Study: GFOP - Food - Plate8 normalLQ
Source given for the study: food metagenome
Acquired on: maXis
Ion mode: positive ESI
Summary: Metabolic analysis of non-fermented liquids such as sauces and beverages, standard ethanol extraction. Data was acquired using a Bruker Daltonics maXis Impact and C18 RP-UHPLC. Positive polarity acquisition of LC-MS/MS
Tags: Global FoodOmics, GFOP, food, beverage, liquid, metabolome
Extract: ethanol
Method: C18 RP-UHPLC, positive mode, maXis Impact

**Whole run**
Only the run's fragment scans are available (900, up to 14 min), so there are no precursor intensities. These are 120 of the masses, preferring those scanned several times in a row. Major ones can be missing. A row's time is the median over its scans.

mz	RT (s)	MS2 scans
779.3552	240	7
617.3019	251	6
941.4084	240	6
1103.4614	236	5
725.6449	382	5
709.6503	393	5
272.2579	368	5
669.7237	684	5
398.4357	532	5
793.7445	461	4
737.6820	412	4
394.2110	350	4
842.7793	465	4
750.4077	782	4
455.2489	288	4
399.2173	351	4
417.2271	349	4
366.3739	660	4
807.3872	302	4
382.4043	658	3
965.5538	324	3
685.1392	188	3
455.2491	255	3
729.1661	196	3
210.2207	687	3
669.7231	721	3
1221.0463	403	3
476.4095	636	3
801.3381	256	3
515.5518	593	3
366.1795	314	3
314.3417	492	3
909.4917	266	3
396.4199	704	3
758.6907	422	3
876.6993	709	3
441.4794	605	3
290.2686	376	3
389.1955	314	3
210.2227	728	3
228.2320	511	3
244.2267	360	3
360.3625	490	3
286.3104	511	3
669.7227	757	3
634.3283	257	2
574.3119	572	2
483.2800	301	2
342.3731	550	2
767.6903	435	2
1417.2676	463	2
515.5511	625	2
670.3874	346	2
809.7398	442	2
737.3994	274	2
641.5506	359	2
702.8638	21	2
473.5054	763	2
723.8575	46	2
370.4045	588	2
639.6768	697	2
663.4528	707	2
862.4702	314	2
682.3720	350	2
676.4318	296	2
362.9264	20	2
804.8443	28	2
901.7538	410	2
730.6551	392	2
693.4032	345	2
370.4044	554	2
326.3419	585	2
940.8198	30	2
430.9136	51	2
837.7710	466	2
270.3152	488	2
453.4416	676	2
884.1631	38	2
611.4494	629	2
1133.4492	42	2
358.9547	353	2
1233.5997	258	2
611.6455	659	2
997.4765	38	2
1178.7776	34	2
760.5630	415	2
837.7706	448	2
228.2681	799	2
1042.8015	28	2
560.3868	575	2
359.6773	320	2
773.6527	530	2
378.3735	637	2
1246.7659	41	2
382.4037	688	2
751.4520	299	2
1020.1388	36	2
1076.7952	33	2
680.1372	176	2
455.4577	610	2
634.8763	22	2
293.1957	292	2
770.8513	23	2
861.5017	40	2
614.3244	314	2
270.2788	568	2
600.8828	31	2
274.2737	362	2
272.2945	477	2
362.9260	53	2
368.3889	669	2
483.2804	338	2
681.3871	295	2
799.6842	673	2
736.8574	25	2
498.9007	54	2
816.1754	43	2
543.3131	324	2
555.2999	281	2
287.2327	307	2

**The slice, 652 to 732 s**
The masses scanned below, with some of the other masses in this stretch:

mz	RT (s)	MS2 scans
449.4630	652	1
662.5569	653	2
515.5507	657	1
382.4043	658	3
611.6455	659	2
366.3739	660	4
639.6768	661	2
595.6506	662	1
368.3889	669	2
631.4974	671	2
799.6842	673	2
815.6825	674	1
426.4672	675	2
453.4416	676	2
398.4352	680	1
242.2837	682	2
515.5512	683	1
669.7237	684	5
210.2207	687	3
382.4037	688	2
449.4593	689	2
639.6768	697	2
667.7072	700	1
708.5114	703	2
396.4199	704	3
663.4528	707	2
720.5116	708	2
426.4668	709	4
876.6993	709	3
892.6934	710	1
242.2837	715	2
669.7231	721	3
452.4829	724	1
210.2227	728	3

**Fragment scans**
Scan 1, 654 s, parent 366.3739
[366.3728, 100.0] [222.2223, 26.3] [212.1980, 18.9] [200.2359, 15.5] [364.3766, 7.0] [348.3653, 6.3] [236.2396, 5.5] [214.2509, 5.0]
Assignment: The ion is C24H48NO+. A better scan would help confirm this.

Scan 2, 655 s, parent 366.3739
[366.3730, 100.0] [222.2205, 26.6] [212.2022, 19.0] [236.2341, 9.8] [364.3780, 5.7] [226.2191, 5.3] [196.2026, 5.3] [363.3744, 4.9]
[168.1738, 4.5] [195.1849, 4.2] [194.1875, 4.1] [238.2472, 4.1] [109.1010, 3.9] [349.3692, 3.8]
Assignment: Ion formula probably C24H48NO+.

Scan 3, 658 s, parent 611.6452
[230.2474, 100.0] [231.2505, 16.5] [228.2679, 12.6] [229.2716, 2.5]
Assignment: Ranked ion formulas (unconfirmed): C39H83N2O2+ 0.26.

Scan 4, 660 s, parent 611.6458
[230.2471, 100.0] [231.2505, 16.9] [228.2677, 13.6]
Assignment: Ranked ion formulas (unconfirmed): C39H83N2O2+ 0.21.

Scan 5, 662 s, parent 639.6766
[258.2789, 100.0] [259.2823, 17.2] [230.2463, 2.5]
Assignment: Ranked ion formulas (unconfirmed): C41H87N2O2+ 0.71.

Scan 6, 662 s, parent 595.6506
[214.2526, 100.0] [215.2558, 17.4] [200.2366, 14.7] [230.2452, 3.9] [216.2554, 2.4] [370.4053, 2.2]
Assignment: Ranked ion formulas (unconfirmed): C39H83N2O+ 0.37.

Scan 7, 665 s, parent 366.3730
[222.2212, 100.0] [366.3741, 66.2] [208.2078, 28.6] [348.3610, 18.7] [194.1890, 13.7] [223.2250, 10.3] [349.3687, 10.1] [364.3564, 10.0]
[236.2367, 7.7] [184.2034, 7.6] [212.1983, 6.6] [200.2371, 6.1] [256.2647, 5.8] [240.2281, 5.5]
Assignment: Ranked ion formulas (unconfirmed): C24H48NO+ 0.94. If right, neutral C24H47NO, [M+H]+. If C24H48NO+: fragment formulas: 348.3610 C24H46N+, 236.2367 C16H30N+, 222.2212 C15H28N+, 200.2371 C13H30N+, 194.1890 C13H24N+. Mass differences fit H2O to 348.3610.

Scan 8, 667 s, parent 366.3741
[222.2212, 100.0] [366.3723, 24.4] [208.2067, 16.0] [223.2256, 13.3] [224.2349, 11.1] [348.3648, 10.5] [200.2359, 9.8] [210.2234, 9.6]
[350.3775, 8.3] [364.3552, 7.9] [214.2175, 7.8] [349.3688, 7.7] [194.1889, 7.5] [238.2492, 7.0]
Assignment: The ion is C24H48NO+.
Peaks:
  194.1889 C13H24N+
  200.2359 C13H30N+
  222.2212 C15H28N+
  224.2349 C15H30N+
  366.3723 C24H48NO+ precursor

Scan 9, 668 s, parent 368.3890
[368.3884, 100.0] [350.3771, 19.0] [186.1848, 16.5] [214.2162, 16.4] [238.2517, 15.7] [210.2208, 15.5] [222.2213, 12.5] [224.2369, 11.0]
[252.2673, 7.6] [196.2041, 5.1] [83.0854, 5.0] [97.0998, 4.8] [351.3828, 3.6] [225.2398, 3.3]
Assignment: Ion C24H50NO+, likely [M+H]+ of C24H49NO; structure open.
Peaks:
  83.0854 C6H11+
  97.0998 C7H13+
  186.1848 C11H24NO+
  196.2041 C13H26N+
  210.2208 C14H28N+
  214.2162 C13H28NO+
  224.2369 C15H30N+
  238.2517 C16H32N+
  252.2673 C17H34N+
  350.3771 C24H48N+ (loss of H2O)
  368.3884 C24H50NO+ precursor

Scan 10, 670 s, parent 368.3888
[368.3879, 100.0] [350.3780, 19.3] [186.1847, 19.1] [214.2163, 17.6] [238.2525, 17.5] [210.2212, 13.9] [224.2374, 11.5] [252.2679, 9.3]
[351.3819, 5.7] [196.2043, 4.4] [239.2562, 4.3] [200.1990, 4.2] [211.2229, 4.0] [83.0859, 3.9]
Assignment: Ion C24H50NO+, likely [M+H]+ of C24H49NO; structure open.
Peaks:
  83.0859 C6H11+
  186.1847 C11H24NO+
  196.2043 C13H26N+
  200.1990 C12H26NO+
  210.2212 C14H28N+
  214.2163 C13H28NO+
  224.2374 C15H30N+
  238.2525 C16H32N+
  252.2679 C17H34N+
  350.3780 C24H48N+ (loss of H2O)
  368.3879 C24H50NO+ precursor

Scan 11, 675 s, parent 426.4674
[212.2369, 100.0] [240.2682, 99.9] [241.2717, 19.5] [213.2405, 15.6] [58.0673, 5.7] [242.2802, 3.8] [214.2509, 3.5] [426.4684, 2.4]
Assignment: The ion is C28H60NO+.
Peaks:
  212.2369 C14H30N+
  240.2682 C16H34N+
  426.4684 C28H60NO+ precursor

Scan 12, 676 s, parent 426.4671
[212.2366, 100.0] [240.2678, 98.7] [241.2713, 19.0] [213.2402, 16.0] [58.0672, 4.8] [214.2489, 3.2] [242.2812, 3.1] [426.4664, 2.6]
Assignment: The ion is C28H60NO+.
Peaks:
  212.2366 C14H30N+
  240.2678 C16H34N+
  426.4664 C28H60NO+ precursor

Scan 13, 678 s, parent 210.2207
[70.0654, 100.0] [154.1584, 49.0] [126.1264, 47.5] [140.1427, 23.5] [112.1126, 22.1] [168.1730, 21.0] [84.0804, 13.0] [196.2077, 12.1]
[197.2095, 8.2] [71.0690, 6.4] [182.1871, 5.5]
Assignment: Ion C14H28N+, likely [M+H]+ of C14H27N; structure open.
Peaks:
  70.0654 C4H8N+
  84.0804 C5H10N+
  126.1264 C8H16N+ (loss of C6H12)
  140.1427 C9H18N+ (loss of C5H10)
  154.1584 C10H20N+ (loss of C4H8)
  168.1730 C11H22N+ (loss of C3H6)

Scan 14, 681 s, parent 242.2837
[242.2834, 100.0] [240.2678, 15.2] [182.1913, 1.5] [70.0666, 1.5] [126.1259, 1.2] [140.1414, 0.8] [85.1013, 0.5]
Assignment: The ion is C16H36N+.

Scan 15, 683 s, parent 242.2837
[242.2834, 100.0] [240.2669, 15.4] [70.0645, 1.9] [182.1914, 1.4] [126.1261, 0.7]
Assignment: The ion is C16H36N+.

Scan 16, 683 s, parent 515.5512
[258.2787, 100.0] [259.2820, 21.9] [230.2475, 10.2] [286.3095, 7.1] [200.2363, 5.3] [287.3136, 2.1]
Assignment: Ion formula probably C32H71N2O2+.
Peaks:
  200.2363 C13H30N+
  230.2475 C14H32NO+
  258.2787 C16H36NO+
  286.3095 C18H40NO+

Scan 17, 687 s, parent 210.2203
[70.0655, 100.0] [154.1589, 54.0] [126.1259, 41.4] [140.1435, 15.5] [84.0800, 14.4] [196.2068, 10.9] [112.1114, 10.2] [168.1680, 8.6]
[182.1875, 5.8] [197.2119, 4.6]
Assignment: Ion formula probably C14H28N+.
Peaks:
  70.0655 C4H8N+
  84.0800 C5H10N+
  112.1114 C7H14N+ (loss of C7H14)
  140.1435 C9H18N+ (loss of C5H10)
  154.1589 C10H20N+ (loss of C4H8)

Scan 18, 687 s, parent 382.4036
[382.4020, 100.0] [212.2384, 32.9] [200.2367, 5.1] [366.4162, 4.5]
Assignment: Ion formula probably C25H52NO+.

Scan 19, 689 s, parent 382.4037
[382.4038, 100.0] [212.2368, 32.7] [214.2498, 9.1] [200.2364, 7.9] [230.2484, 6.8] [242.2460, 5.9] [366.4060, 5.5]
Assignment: Ion formula probably C25H52NO+.
Peaks:
  200.2364 C13H30N+
  212.2368 C14H30N+
  242.2460 C15H32NO+
  382.4038 C25H52NO+ precursor

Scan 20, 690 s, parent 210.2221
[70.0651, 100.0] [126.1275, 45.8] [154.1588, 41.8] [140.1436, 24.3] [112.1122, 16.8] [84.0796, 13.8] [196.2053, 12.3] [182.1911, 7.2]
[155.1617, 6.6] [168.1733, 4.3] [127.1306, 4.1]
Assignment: The ion is C14H28N+.
Peaks:
  70.0651 C4H8N+
  84.0796 C5H10N+
  112.1122 C7H14N+ (loss of C7H14)
  126.1275 C8H16N+ (loss of C6H12)
  140.1436 C9H18N+ (loss of C5H10)
  154.1588 C10H20N+ (loss of C4H8)
  168.1733 C11H22N+ (loss of C3H6)
  196.2053 C13H26N+ (loss of CH2)

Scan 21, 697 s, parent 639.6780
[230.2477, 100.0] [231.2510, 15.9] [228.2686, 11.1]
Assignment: Ranked ion formulas (unconfirmed): C41H87N2O2+ 0.53. If C41H87N2O2+: fragments: 230.2477 C14H32NO+, 228.2686 C15H34N+.

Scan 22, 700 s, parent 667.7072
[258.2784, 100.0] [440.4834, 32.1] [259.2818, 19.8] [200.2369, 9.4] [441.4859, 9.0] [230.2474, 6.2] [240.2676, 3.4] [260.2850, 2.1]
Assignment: Ion formula probably C43H91N2O2+.
Ranked candidates:
  26% N-(1-hydroxyhexadecan-2-yl)heptacosanamide, CCCCCCCCCCCCCCCCCCCCCCCCCCC(=O)NC(CO)CCCCCCCCCCCCCC as [M+NH4]+
  6% avridine, CCCCCCCCCCCCCCCCCCN(CCCCCCCCCCCCCCCCCC)CCCN(CCO)CCO as [M+H]+
  68% other
Peaks:
  200.2369 C13H30N+
  230.2474 C14H32NO+
  258.2784 C16H36NO+

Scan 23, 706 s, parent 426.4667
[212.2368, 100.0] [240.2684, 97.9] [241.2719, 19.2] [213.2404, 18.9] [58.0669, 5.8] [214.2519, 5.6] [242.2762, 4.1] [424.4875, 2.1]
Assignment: The ion is C28H60NO+.
Peaks:
  212.2368 C14H30N+
  214.2519 C14H32N+
  240.2684 C16H34N+

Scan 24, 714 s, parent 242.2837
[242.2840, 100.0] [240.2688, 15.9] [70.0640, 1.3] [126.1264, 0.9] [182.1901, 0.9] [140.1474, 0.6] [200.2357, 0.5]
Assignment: The ion is C16H36N+.

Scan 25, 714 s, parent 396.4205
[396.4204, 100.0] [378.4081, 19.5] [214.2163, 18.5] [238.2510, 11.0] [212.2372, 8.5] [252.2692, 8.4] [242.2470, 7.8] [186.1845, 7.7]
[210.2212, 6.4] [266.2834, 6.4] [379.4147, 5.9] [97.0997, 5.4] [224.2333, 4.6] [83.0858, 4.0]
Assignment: Ion C26H54NO+, likely [M+H]+ of C26H53NO; structure open.
Peaks:
  83.0858 C6H11+
  186.1845 C11H24NO+
  210.2212 C14H28N+
  212.2372 C14H30N+
  214.2163 C13H28NO+
  238.2510 C16H32N+
  242.2470 C15H32NO+
  266.2834 C18H36N+
  378.4081 C26H52N+ (loss of H2O)
  396.4204 C26H54NO+ precursor

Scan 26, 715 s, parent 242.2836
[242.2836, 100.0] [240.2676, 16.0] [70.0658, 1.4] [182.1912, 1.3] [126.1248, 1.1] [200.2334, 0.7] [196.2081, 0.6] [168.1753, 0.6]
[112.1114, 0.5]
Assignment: The ion is C16H36N+.

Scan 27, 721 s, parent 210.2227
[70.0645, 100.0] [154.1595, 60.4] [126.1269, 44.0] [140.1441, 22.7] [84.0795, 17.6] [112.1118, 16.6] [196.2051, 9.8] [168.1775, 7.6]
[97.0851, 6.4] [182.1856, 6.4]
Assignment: Ion C14H28N+, likely [M+H]+ of C14H27N; structure open.
Peaks:
  70.0645 C4H8N+
  84.0795 C5H10N+
  112.1118 C7H14N+ (loss of C7H14)
  126.1269 C8H16N+ (loss of C6H12)
  196.2051 C13H26N+ (loss of CH2)

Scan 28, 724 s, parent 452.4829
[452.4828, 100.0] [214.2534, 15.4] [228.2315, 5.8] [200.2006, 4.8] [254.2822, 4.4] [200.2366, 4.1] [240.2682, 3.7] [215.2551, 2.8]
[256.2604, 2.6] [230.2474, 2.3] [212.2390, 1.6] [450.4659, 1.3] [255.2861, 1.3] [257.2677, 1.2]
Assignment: Ion C30H62NO+, likely [M+H]+ of C30H61NO; structure open.
Ranked candidates for C30H61NO [M+H]+:
  46% N-tetradecylhexadecanamide, CCCCCCCCCCCCCCCC(=O)NCCCCCCCCCCCCCC
  7% N-octadecyldodecanamide, CCCCCCCCCCCCCCCCCCNC(=O)CCCCCCCCCCC
  4% N-hexadecyltetradecanamide, CCCCCCCCCCCCCCCCNC(=O)CCCCCCCCCCCCC
  4% N-dodecyloctadecanamide, CCCCCCCCCCCCCCCCCC(=O)NCCCCCCCCCCCC
  39% other
Peaks:
  200.2006 C12H26NO+
  200.2366 C13H30N+
  228.2315 C14H30NO+
  230.2474 C14H32NO+
  240.2682 C16H34N+
  254.2822 C17H36N+
  452.4828 C30H62NO+ precursor

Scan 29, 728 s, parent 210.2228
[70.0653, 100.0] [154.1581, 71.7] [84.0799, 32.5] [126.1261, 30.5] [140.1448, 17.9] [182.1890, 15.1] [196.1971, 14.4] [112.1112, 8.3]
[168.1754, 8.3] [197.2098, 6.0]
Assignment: Ion C14H28N+, likely [M+H]+ of C14H27N; structure open.
Peaks:
  70.0653 C4H8N+
  84.0799 C5H10N+
  112.1112 C7H14N+ (loss of C7H14)
  126.1261 C8H16N+ (loss of C6H12)
  154.1581 C10H20N+ (loss of C4H8)
  182.1890 C12H24N+ (loss of C2H4)

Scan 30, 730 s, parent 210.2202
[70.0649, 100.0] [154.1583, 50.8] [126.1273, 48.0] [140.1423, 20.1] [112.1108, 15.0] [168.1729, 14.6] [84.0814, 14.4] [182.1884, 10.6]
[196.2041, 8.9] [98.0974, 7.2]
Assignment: Ion formula probably C14H28N+.
Peaks:
  70.0649 C4H8N+
  112.1108 C7H14N+ (loss of C7H14)
  126.1273 C8H16N+ (loss of C6H12)
  140.1423 C9H18N+ (loss of C5H10)
  154.1583 C10H20N+ (loss of C4H8)
  168.1729 C11H22N+ (loss of C3H6)
  182.1884 C12H24N+ (loss of C2H4)
  196.2041 C13H26N+ (loss of CH2)

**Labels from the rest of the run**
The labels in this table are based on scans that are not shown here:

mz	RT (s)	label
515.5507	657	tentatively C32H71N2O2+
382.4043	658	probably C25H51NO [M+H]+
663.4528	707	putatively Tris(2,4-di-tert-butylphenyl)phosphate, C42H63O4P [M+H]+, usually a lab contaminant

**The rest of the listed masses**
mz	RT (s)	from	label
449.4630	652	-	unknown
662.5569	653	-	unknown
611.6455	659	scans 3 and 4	unknown
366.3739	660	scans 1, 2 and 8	probably C24H48NO+
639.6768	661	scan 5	unknown
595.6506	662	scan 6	unknown
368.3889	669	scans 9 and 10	probably C24H49NO [M+H]+
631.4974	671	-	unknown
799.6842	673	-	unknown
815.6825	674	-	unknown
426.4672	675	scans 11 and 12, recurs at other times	C28H60NO+ (perhaps background, or a peak's tail)
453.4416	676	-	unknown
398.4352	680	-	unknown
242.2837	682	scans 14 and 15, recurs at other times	probably C16H36N+ (perhaps background, or a peak's tail)
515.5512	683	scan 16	tentatively C32H71N2O2+
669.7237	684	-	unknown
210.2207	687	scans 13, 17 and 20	probably C14H27N [M+H]+
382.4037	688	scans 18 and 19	tentatively C25H52NO+
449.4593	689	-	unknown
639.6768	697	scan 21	unknown
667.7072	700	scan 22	tentatively C43H91N2O2+
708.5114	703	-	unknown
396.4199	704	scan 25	probably C26H53NO [M+H]+
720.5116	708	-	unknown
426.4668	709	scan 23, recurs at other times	C28H60NO+ (perhaps background, or a peak's tail)
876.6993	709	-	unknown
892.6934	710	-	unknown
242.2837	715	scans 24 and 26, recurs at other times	probably C16H36N+ (perhaps background, or a peak's tail)
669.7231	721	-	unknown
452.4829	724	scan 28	probably C30H61NO [M+H]+
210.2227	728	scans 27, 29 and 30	probably C14H27N [M+H]+